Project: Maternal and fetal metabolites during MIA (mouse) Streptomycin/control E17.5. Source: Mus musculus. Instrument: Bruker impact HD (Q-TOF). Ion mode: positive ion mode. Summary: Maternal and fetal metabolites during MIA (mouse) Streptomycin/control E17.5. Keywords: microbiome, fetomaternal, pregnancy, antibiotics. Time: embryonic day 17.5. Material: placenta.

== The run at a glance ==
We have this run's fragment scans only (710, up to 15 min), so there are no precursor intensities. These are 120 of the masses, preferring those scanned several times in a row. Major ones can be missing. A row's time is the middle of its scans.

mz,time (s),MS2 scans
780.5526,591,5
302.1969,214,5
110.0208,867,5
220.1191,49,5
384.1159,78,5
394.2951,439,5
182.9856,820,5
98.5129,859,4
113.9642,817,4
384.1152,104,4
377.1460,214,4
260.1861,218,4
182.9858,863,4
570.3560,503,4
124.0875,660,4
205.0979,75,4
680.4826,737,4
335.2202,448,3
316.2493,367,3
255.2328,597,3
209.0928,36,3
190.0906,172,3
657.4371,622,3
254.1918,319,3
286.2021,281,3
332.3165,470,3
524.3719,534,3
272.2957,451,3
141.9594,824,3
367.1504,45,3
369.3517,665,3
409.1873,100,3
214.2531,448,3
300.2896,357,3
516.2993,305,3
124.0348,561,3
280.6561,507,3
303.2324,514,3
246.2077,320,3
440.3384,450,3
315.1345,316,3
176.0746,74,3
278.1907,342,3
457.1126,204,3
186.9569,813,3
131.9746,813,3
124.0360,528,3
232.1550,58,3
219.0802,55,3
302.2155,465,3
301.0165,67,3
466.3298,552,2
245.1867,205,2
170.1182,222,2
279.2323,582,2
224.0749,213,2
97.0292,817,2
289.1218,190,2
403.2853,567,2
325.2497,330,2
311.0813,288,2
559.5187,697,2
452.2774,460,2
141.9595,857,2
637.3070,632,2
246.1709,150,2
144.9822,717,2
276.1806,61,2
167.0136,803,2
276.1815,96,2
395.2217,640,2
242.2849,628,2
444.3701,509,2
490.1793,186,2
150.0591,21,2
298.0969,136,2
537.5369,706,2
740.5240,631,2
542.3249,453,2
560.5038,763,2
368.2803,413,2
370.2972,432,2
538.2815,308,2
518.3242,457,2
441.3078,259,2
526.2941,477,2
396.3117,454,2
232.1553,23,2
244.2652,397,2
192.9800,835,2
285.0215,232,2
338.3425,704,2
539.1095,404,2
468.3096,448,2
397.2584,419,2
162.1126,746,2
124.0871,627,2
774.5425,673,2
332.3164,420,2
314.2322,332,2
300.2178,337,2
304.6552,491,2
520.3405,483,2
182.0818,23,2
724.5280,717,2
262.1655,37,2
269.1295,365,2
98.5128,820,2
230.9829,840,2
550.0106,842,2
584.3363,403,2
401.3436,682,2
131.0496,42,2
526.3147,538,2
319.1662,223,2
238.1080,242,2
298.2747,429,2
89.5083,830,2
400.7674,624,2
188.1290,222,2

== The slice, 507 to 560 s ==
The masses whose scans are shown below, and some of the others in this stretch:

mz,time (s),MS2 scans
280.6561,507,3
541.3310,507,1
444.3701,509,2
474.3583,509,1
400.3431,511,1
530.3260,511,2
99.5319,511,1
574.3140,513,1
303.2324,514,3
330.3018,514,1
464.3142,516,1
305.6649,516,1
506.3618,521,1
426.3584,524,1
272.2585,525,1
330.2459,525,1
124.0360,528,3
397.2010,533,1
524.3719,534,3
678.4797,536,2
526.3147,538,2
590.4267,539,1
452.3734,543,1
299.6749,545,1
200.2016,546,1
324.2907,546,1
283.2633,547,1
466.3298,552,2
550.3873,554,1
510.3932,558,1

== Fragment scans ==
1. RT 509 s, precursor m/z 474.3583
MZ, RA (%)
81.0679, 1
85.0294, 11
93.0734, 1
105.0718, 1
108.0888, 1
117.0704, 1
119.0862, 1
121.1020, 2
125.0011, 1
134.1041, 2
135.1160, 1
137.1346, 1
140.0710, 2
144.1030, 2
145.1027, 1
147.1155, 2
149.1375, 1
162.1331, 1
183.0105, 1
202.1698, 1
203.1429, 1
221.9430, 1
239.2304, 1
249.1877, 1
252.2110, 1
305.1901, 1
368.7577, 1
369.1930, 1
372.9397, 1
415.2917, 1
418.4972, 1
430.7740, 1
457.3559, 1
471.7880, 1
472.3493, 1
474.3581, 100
Ion formula C29H48NO4+; adduct and structure open.
Fragment ions: 85.0294 C4H5O2+; 117.0704 C9H9+; 119.0862 C9H11+; 121.1020 C9H13+; 140.0710 C7H10NO2+; 144.1030 C7H14NO2+; 145.1027 C11H13+; 474.3581 precursor

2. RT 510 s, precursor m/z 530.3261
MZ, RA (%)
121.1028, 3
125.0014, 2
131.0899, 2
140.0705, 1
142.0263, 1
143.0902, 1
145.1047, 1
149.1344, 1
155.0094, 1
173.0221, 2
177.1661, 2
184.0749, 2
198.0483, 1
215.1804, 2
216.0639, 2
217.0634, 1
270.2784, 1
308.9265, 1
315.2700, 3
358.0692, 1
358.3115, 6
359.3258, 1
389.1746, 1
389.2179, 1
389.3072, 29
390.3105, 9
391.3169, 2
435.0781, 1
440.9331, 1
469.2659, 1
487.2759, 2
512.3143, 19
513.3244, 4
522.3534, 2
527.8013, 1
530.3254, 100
Ion formula C27H49NO7P+; adduct and structure open.
Fragment ions: 121.1028 C9H13+; 125.0014 C2H6O4P+; 140.0705 C7H10NO2+; 173.0221 C3H10O6P+; 184.0749 C5H15NO4P+; 215.1804 C16H23+; 216.0639 C5H15NO6P+; 315.2700 C22H35O+; 358.3115 C24H40NO+; 389.3072 C25H41O3+; 512.3143 C27H47NO6P+; 513.3244 C27H48NO6P+•; 530.3254 precursor

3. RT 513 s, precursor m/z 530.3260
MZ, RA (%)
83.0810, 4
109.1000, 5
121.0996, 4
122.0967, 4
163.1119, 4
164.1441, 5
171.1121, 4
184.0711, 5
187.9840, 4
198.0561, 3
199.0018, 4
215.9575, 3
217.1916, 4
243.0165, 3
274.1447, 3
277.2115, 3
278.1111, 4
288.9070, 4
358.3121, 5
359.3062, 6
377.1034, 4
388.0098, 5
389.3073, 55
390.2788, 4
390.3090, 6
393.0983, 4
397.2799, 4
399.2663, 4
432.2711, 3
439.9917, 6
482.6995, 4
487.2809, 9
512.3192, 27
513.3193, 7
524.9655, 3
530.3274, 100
Ion formula probably C27H49NO7P+. Class: Glycerophospholipids.
Fragment ions: 122.0967 C8H12N+; 163.1119 C11H15O+; 164.1441 C11H18N+; 198.0561 C12H8NO2+; 199.0018 C4H8O7P+; 274.1447 C16H20NO3+; 358.3121 C24H40NO+; 389.3073 C25H41O3+; 390.2788 C20H41NO4P+; 399.2663 C22H40O4P+; 530.3274 precursor

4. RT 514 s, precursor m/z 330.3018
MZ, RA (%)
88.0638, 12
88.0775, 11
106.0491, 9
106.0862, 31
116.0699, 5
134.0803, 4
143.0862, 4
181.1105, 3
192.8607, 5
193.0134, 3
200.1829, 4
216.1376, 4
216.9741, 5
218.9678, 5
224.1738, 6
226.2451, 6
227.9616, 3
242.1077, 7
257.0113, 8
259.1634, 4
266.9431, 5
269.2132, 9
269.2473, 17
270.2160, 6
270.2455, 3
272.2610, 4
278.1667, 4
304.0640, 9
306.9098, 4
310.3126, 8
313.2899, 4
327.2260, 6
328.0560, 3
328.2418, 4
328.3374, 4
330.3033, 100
Small ions: 106.0862 C4H12NO2+.

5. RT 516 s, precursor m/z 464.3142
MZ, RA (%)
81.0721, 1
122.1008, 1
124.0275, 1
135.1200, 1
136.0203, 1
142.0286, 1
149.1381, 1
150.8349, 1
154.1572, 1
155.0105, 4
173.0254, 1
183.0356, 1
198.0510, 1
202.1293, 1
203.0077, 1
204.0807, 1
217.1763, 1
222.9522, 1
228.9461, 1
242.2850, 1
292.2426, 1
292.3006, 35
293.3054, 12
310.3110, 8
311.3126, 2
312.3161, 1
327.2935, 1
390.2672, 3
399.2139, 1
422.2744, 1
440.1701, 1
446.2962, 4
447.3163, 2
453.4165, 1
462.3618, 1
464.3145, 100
Tentatively the lipid LPE O-18:2 (C23H46NO6P, [M+H]+). This scan alone may not settle the call.
Fragment ions: 155.0105 C3H8O5P+; 292.3006 C20H38N+; 310.3110 C20H40NO+; 464.3145 precursor

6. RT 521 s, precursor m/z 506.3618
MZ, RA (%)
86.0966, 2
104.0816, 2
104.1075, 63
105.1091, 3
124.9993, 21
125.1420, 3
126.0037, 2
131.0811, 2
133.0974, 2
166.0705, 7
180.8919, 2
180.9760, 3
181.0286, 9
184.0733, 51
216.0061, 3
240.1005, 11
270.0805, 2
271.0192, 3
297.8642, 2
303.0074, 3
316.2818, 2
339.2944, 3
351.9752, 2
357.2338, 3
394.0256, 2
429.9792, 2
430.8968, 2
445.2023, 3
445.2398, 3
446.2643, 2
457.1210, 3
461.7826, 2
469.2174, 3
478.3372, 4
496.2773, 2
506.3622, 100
Probably LPC O-18:2, C26H52NO6P, as [M+H]+.
Fragment ions: 104.1075 C5H14NO+; 184.0733 C5H15NO4P+; 240.1005 C8H19NO5P+; 506.3622 precursor

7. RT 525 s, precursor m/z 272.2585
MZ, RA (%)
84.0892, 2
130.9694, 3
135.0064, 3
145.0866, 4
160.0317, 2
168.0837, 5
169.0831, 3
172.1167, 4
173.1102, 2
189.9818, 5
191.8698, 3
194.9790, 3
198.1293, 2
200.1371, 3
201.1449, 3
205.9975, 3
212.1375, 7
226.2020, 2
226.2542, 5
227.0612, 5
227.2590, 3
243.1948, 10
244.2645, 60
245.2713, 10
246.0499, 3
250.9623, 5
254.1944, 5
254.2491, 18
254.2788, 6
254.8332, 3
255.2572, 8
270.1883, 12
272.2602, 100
Ion formula C16H34NO2+; adduct and structure open.
Fragment ions: 226.2542 C15H32N+; 244.2645 C15H34NO+; 254.2491 C16H32NO+; 272.2602 precursor

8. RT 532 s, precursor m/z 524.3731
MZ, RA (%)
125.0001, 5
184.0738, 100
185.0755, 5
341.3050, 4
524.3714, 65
Ion formula C26H55NO7P+; adduct and structure open. Class: Glycerophospholipids.
Fragment ions: 125.0001 C2H6O4P+; 184.0738 C5H15NO4P+; 524.3714 precursor

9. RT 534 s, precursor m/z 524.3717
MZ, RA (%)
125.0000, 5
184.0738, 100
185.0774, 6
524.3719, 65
Ion formula C26H55NO7P+; adduct and structure open.
Fragment ions: 125.0000 C2H6O4P+; 184.0738 C5H15NO4P+; 524.3719 precursor

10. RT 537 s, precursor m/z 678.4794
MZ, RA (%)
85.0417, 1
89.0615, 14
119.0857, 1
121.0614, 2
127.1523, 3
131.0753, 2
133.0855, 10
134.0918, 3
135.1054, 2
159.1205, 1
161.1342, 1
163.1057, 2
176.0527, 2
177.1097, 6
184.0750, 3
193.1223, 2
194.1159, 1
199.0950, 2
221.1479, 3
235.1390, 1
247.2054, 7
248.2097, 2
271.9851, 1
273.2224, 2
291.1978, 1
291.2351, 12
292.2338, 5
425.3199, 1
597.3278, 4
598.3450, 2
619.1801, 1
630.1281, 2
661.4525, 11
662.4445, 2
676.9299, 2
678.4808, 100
C35H68NO11+; most likely C35H64O11 as [M+NH4]+. No structure assigned.

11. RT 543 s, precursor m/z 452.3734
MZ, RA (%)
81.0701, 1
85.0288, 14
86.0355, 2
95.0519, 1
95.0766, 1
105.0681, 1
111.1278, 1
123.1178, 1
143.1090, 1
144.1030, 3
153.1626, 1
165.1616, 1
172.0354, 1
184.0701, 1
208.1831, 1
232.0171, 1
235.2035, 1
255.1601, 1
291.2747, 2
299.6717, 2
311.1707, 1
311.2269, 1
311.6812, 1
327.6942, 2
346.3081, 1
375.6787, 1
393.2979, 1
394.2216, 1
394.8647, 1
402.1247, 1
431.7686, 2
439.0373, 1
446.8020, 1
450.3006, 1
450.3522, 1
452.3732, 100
Ion formula probably C27H50NO4+. Class: Fatty Acyls.
Fragment ions: 81.0701 C6H9+; 85.0288 C4H5O2+; 123.1178 C9H15+; 144.1030 C7H14NO2+; 255.1601 C14H23O4+; 452.3732 precursor

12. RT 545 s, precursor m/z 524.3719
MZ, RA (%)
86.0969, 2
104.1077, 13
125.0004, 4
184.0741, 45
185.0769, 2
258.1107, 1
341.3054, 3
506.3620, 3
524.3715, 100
LPC 18:0, C26H54NO7P, [M+H]+; lysophosphatidylcholine by its class-specific fragments.
Fragment ions: 104.1077 C5H14NO+; 125.0004 C2H6O4P+; 184.0741 C5H15NO4P+; 341.3054 C21H41O3+; 506.3620 C26H53NO6P+; 524.3715 precursor

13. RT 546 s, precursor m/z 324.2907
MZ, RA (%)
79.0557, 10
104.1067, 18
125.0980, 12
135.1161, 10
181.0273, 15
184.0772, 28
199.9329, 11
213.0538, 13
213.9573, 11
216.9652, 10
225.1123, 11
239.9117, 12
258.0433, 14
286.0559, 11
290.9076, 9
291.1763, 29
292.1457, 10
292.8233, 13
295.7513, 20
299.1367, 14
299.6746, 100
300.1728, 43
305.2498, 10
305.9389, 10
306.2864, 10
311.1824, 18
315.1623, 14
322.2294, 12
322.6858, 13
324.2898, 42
Ion formula probably C20H38NO2+. Some main peaks are unassigned, so the spectrum may be mixed.

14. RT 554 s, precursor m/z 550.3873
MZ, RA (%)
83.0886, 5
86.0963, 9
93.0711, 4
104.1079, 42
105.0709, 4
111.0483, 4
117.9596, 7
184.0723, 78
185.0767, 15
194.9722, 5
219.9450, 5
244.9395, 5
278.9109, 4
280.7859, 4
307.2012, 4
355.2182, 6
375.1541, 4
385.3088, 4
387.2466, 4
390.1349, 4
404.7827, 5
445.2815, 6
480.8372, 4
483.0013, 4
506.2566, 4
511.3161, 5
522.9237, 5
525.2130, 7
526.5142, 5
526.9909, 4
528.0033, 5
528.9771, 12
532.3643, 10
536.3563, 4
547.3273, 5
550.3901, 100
Ion formula C28H57NO7P+; adduct and structure open.

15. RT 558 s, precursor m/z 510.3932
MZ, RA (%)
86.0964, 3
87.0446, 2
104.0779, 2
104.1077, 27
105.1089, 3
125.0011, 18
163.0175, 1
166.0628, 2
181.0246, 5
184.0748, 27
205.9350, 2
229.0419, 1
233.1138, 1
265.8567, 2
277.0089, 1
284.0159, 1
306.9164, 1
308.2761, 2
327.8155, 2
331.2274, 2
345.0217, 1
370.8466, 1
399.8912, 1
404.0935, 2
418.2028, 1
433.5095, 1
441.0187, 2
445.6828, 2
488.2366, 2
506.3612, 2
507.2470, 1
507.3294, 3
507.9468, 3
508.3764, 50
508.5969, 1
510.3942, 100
Ion formula C26H57NO6P+; adduct and structure open.
Fragment ions: 86.0964 C5H12N+; 104.1077 C5H14NO+; 125.0011 C2H6O4P+; 184.0748 C5H15NO4P+; 510.3942 precursor

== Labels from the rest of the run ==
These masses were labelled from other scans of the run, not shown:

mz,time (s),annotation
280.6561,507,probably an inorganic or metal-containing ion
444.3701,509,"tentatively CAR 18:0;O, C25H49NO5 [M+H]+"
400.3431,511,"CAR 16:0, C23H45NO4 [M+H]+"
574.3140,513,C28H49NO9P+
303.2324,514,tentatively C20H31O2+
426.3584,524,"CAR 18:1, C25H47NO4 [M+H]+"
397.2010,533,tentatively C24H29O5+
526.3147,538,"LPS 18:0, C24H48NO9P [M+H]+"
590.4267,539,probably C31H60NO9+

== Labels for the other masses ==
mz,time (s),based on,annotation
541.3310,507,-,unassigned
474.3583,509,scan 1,C29H48NO4+
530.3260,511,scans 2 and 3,C27H49NO7P+
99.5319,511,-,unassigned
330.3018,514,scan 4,unassigned
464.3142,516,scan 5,"tentatively LPE O-18:2, C23H46NO6P [M+H]+"
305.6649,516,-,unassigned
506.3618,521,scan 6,"likely LPC O-18:2, C26H52NO6P [M+H]+"
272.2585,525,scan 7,C16H34NO2+
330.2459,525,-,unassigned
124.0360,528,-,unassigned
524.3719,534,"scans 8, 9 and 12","LPC 18:0, C26H54NO7P [M+H]+"
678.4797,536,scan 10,probably C35H64O11 [M+NH4]+
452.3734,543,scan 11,tentatively C27H50NO4+
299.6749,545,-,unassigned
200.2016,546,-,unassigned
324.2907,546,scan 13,tentatively C20H38NO2+ (the spectrum may be mixed)
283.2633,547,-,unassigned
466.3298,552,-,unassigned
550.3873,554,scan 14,probably C28H57NO7P+
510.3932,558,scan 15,C26H57NO6P+